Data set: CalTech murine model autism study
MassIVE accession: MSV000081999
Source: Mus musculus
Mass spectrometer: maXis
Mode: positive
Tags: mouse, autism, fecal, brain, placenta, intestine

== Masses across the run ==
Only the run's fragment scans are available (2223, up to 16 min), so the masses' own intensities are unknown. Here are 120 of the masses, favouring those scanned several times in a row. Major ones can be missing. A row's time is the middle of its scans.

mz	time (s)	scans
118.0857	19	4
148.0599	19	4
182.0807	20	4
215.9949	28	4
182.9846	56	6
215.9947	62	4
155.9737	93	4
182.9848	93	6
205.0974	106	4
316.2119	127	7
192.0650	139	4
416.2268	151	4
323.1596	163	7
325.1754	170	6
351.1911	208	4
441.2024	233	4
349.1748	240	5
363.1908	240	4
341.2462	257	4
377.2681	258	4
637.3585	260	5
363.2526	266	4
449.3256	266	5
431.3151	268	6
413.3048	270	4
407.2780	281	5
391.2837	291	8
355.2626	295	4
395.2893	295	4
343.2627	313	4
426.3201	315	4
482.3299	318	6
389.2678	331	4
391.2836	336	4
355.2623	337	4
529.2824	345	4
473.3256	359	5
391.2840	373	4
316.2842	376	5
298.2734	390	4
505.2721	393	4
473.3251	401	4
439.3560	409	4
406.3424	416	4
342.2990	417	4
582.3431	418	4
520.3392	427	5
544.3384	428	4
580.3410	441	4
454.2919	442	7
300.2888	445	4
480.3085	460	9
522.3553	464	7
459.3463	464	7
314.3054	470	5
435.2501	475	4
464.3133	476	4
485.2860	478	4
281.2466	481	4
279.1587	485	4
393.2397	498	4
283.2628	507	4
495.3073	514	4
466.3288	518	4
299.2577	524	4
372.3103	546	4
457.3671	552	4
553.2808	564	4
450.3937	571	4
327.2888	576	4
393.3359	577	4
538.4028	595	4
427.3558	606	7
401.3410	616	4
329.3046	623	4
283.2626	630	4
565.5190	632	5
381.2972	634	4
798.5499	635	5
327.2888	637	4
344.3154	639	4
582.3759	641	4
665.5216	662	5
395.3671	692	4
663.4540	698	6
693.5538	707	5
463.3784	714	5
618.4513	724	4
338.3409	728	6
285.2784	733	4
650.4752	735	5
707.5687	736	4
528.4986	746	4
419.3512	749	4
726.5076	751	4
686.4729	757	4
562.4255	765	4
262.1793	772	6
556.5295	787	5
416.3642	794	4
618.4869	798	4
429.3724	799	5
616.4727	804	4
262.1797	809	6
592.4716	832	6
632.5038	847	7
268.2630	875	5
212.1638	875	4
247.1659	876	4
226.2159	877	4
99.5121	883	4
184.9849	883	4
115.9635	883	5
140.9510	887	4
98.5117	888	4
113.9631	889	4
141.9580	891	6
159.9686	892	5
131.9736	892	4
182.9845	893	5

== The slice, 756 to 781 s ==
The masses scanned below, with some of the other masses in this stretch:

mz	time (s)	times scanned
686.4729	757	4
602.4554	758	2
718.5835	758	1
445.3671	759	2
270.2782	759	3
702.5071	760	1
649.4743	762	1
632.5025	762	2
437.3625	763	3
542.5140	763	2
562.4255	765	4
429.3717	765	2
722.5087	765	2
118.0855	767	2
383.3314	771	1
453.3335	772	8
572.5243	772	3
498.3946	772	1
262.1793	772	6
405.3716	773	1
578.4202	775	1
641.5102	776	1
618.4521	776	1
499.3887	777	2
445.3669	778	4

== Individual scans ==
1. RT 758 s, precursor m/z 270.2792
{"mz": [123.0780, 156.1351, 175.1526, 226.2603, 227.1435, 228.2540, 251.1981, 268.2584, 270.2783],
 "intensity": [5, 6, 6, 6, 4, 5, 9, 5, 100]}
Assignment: Tentative composition C17H36NO+. A better scan would help confirm this.

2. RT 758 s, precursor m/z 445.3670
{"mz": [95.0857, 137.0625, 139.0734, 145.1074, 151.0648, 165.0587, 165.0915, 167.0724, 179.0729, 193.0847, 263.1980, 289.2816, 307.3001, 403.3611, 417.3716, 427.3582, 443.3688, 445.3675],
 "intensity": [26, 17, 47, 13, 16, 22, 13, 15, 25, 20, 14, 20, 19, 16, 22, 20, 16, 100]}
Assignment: Tentative composition C29H49O3+. Some main peaks are unassigned, so the spectrum may be mixed.

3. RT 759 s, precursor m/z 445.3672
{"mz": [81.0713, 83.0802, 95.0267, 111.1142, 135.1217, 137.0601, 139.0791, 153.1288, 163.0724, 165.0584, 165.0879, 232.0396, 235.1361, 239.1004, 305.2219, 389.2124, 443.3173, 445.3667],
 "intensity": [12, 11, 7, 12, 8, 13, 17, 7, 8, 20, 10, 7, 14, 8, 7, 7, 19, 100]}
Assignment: Ion formula C29H49O3+; adduct and structure open. A better scan would help confirm this.

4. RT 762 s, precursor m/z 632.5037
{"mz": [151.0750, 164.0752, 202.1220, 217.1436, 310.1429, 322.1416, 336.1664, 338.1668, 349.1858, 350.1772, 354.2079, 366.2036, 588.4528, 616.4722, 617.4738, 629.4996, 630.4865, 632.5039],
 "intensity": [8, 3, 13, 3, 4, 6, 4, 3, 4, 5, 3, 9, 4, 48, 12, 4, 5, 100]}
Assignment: Ranked ion formulas (unconfirmed): C42H66NO3+, score 0.31.

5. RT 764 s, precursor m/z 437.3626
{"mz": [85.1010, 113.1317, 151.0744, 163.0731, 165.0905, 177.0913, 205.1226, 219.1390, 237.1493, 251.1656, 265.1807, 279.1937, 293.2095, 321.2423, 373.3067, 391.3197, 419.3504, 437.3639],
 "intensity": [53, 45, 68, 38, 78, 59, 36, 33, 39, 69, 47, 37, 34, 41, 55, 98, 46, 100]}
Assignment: Precursor loses H2O to 419.3504, C2H6O to 391.3197. Low-mass fragments fit 113.1317 C8H17+, 85.1010 C6H13+.

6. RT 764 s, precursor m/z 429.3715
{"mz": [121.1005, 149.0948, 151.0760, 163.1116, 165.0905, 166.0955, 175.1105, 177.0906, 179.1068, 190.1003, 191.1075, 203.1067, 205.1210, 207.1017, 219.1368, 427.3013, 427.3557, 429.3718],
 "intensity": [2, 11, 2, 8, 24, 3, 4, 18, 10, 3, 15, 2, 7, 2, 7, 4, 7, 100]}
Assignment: Ion formula C29H49O2+; adduct and structure open. Estimated probability 0.98.
Assigned peaks: 121.1005: C9H13+ | 149.0948: C10H13O+ | 163.1116: C11H15O+ | 165.0905: C10H13O2+ | 175.1105: C12H15O+ | 177.0906: C11H13O2+ | 179.1068: C11H15O2+ | 203.1067: C13H15O2+ | 205.1210: C13H17O2+ | 219.1368: C14H19O2+ | 429.3718: C29H49O2+ precursor

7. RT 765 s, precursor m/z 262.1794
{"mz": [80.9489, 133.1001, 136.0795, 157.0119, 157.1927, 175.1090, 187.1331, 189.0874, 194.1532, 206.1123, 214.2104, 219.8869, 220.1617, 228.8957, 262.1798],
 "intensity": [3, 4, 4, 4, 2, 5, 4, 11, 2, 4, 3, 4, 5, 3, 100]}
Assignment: Tentative composition C16H24NO2+.

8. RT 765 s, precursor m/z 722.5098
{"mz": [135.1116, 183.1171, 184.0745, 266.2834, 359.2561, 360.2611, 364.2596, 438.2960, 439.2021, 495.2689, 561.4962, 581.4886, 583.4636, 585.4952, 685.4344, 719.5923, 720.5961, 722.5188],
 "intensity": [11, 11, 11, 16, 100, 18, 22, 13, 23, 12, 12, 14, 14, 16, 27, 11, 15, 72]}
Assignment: Precursor loses C2H8NO4P to 581.4886. Low-mass fragments fit 135.1116 C5H15N2O2+.

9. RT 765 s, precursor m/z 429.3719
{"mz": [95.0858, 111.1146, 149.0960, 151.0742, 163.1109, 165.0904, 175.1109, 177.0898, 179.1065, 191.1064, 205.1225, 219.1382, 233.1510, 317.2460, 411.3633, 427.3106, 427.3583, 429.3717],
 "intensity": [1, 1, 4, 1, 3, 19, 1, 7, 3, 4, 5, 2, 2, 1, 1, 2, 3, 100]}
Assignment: Ion formula C29H49O2+; adduct and structure open. Estimated probability 0.94. Likely class: Prenol lipids. A better scan would help confirm this.
Assigned peaks: 95.0858: C7H11+ | 149.0960: C10H13O+ | 151.0742: C9H11O2+ | 163.1109: C11H15O+ | 165.0904: C10H13O2+ | 175.1109: C12H15O+ | 177.0898: C11H13O2+ | 179.1065: C11H15O2+ | 191.1064: C12H15O2+ | 205.1225: C13H17O2+ | 219.1382: C14H19O2+ | 317.2460: C21H33O2+ | 429.3717: C29H49O2+ precursor

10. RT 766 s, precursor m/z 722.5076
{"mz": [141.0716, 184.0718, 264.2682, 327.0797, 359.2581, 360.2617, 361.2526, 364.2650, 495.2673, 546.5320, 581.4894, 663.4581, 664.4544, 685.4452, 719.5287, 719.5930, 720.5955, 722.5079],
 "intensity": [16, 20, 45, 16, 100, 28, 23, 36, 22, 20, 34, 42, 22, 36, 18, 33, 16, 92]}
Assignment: Tentative composition C41H73NO7P+. A better scan would help confirm this.

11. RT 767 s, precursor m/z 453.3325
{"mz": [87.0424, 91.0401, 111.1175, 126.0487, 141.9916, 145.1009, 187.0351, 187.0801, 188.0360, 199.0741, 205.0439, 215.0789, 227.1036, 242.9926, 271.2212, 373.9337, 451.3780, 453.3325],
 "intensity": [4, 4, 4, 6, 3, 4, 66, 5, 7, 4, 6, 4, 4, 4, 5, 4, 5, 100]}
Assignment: Tentative composition C28H46NaO3+. Another ion of the same compound would help confirm this. Estimated probability 0.71.
Assigned peaks: 145.1009: C11H13+ | 187.0351: C9H8NaO3+ | 227.1036: C13H16NaO2+ | 453.3325: C28H46NaO3+ precursor

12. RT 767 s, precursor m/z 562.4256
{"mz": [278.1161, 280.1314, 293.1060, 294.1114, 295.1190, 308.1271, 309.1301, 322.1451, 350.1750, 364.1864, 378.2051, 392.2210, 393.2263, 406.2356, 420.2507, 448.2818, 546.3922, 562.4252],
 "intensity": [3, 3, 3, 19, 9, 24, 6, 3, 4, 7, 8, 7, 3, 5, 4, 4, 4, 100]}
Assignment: Ranked ion formulas (unconfirmed): C37H56NO3+, score 0.42.

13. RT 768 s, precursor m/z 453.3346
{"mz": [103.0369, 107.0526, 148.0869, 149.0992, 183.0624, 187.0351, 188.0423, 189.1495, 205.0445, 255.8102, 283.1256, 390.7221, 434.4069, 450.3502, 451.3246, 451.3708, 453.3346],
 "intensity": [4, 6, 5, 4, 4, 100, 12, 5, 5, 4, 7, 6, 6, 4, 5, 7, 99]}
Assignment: Tentative composition C30H45O3+. A better scan would help confirm this. Some main peaks are unassigned, so the spectrum may be mixed.

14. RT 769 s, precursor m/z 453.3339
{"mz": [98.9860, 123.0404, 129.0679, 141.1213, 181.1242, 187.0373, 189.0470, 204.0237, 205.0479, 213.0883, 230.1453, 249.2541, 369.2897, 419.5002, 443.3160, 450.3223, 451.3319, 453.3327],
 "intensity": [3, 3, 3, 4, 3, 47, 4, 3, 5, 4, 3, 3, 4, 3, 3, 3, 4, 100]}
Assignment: Tentative composition C30H45O3+. A better scan would help confirm this. Estimated probability 0.79.
Assigned peaks: 187.0373: C11H7O3+ | 453.3327: C30H45O3+ precursor

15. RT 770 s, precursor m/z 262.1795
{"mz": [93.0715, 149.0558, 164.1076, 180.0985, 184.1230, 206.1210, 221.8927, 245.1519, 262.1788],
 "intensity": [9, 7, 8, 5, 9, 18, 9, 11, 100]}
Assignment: Tentative composition C16H24NO2+.

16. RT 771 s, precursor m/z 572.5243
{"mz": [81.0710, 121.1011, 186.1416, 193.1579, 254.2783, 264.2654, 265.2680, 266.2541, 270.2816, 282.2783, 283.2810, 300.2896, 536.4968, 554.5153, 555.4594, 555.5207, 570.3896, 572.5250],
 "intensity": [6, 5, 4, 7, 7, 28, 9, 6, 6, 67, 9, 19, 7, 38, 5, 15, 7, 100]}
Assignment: Ion formula C34H70NO5+; adduct and structure open. A better scan would help confirm this. Estimated probability 0.90.
Assigned peaks: 121.1011: C9H13+ | 193.1579: C13H21O+ | 282.2783: C18H36NO+ | 300.2896: C18H38NO2+ | 572.5250: C34H70NO5+ precursor

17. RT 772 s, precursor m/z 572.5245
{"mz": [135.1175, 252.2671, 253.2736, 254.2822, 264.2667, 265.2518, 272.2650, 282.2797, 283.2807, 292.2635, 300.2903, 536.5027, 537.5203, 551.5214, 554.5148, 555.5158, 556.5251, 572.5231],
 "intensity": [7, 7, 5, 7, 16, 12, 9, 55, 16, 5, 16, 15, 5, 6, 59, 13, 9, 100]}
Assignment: Ion formula C34H70NO5+; adduct and structure open. A better scan would help confirm this.

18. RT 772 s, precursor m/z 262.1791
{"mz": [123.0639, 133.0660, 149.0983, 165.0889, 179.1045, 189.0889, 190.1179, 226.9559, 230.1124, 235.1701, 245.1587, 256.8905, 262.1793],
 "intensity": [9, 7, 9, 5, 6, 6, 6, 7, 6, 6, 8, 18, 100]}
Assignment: Tentative composition C16H24NO2+. A better scan would help confirm this.

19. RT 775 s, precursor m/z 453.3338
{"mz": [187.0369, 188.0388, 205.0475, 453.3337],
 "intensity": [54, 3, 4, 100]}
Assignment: Tentative composition C28H46NaO3+. Another ion of the same compound would help confirm this.

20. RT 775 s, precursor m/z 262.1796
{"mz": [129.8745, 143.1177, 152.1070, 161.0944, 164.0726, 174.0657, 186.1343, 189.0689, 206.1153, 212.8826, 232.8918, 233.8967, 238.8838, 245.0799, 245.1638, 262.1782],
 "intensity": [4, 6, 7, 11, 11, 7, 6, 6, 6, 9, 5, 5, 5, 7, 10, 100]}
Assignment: Ion formula C16H24NO2+; adduct and structure open. A better scan would help confirm this.

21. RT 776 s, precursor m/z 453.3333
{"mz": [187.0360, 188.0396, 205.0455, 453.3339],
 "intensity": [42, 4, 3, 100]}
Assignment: Tentative composition C28H46NaO3+. Estimated probability 0.58.
Assigned peaks: 187.0360: C9H8NaO3+ | 453.3339: C28H46NaO3+ precursor
Structure candidates for C28H46O3 [M+Na]+, most likely first: Cc1c(O)cc2c(c1C=O)OC(C)(CCCC(C)CCCC(C)CCCC(C)C)CC2 11% | Cc1cc(O)c(C=O)c2c1OC(C)(CCCC(C)CCCC(C)CCCC(C)C)CC2 10% | CC(=O)c1c(O)ccc2c1OC(C)(CCCC(C)CCCC(C)CCCC(C)C)CC2 6% | CC(=O)c1cc2c(cc1O)OC(C)(CCCC(C)CCCC(C)CCCC(C)C)CC2 4% | other 69%

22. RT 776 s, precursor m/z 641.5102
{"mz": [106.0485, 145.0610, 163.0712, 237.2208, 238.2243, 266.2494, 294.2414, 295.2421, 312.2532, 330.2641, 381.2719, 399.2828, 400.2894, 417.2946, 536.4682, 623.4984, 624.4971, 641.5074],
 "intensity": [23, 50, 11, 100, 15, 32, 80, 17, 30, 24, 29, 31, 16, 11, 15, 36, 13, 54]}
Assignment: Ion C36H69N2O7+, likely [M+H]+ of C36H68N2O7; structure open. Estimated probability 0.99.
Assigned peaks: 106.0485: C3H8NO3+ | 145.0610: C5H9N2O3+ | 163.0712: C5H11N2O4+ | 237.2208: C16H29O+ | 294.2414: C18H32NO2+ | 312.2532: C18H34NO3+ | 330.2641: C18H36NO4+ | 381.2719: C21H37N2O4+ | 399.2828: C21H39N2O5+ | 417.2946: C21H41N2O6+ | 623.4984: C36H67N2O6+ loss of H2O | 641.5074: C36H69N2O7+ precursor
Structure candidates for C36H68N2O7 [M+H]+, most likely first: Topostin D (D640), CCCCCCCCCCCCCC(CC(=O)NCC(=O)NC(CO)C(=O)O)OC(=O)CCCCCCCCCCCC(C)C 14% | CC(C)CCCCCCCCCCCC(=O)OC(CCCCCCCCCCC(C)C)CC(=O)NCC(=O)NC(CO)C(=O)O 14% | NAGlySer 15:0/16:0, CCCCCCCCCCCCCCC(=O)OC(CCCCCCCC)CCCCCCC(=O)NCC(=O)NC(CO)C(=O)O 4% | other 68%

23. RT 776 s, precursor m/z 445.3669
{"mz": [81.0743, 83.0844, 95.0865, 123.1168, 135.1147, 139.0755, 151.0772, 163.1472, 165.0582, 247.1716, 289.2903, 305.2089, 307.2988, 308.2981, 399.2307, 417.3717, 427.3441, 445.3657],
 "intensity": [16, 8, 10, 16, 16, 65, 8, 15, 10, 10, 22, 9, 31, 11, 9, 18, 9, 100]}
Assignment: Tentative composition C29H49O3+. Estimated probability 0.84.
Assigned peaks: 83.0844: C6H11+ | 123.1168: C9H15+ | 139.0755: C8H11O2+ | 163.1472: C12H19+ | 305.2089: C19H29O3+ | 307.2988: C21H39O+ | 417.3717: C28H49O2+ loss of CO | 445.3657: C29H49O3+ precursor

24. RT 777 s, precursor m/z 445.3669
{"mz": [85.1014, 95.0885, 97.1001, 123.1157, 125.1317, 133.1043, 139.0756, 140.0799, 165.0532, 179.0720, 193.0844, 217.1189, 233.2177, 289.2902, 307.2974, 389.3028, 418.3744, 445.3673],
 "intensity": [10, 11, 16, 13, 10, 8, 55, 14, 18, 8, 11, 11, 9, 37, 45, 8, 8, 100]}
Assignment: Ion formula C29H49O3+; adduct and structure open.

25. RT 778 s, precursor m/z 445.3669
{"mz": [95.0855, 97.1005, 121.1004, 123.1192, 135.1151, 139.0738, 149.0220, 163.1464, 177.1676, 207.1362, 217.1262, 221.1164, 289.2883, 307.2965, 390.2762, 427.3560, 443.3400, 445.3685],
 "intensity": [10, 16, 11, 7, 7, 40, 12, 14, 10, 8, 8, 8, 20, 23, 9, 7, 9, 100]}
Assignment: Tentative composition C29H49O3+.

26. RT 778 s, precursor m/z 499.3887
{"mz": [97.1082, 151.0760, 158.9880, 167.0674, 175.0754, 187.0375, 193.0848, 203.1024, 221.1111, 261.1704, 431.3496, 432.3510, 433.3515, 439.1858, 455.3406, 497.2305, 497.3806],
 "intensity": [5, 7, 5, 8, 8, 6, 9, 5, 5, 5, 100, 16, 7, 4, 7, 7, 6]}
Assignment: Tentative composition C31H51N2O3+. Estimated probability 0.55.
Assigned peaks: 175.0754: C11H11O2+ | 187.0375: C11H7O3+ | 193.0848: C11H13O3+ | 431.3496: C28H47O3+ loss of C3H4N2

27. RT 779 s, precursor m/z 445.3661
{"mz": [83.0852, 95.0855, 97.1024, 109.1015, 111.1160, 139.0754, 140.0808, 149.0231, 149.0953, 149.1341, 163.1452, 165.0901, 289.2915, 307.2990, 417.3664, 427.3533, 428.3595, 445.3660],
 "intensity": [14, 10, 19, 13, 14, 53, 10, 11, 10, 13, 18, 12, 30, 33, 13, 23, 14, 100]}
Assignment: Ion formula C29H49O3+; adduct and structure open.

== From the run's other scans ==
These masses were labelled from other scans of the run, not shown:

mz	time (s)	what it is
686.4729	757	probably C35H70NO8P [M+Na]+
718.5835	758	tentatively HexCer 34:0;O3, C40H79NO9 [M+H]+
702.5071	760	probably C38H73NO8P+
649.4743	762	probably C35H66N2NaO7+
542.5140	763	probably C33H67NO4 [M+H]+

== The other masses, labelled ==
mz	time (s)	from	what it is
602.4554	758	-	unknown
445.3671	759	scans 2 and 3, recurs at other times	tentatively C29H49O3+ (the spectrum may be mixed) (perhaps background, or a peak's tail)
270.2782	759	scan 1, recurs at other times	tentatively C17H36NO+ (perhaps background, or a peak's tail)
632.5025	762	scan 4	unknown
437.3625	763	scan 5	unknown
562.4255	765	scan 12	unknown
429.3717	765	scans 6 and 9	C29H49O2+
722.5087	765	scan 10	tentatively C41H73NO7P+
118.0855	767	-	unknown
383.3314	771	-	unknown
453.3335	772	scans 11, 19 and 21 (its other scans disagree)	tentatively C28H46NaO3+
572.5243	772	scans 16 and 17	probably C34H70NO5+
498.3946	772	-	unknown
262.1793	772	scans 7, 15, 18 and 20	tentatively C16H24NO2+
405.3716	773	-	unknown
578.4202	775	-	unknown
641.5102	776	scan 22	probably C36H68N2O7 [M+H]+
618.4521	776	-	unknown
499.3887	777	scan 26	tentatively C31H51N2O3+
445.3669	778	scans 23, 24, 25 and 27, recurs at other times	tentatively C29H49O3+ (perhaps background, or a peak's tail)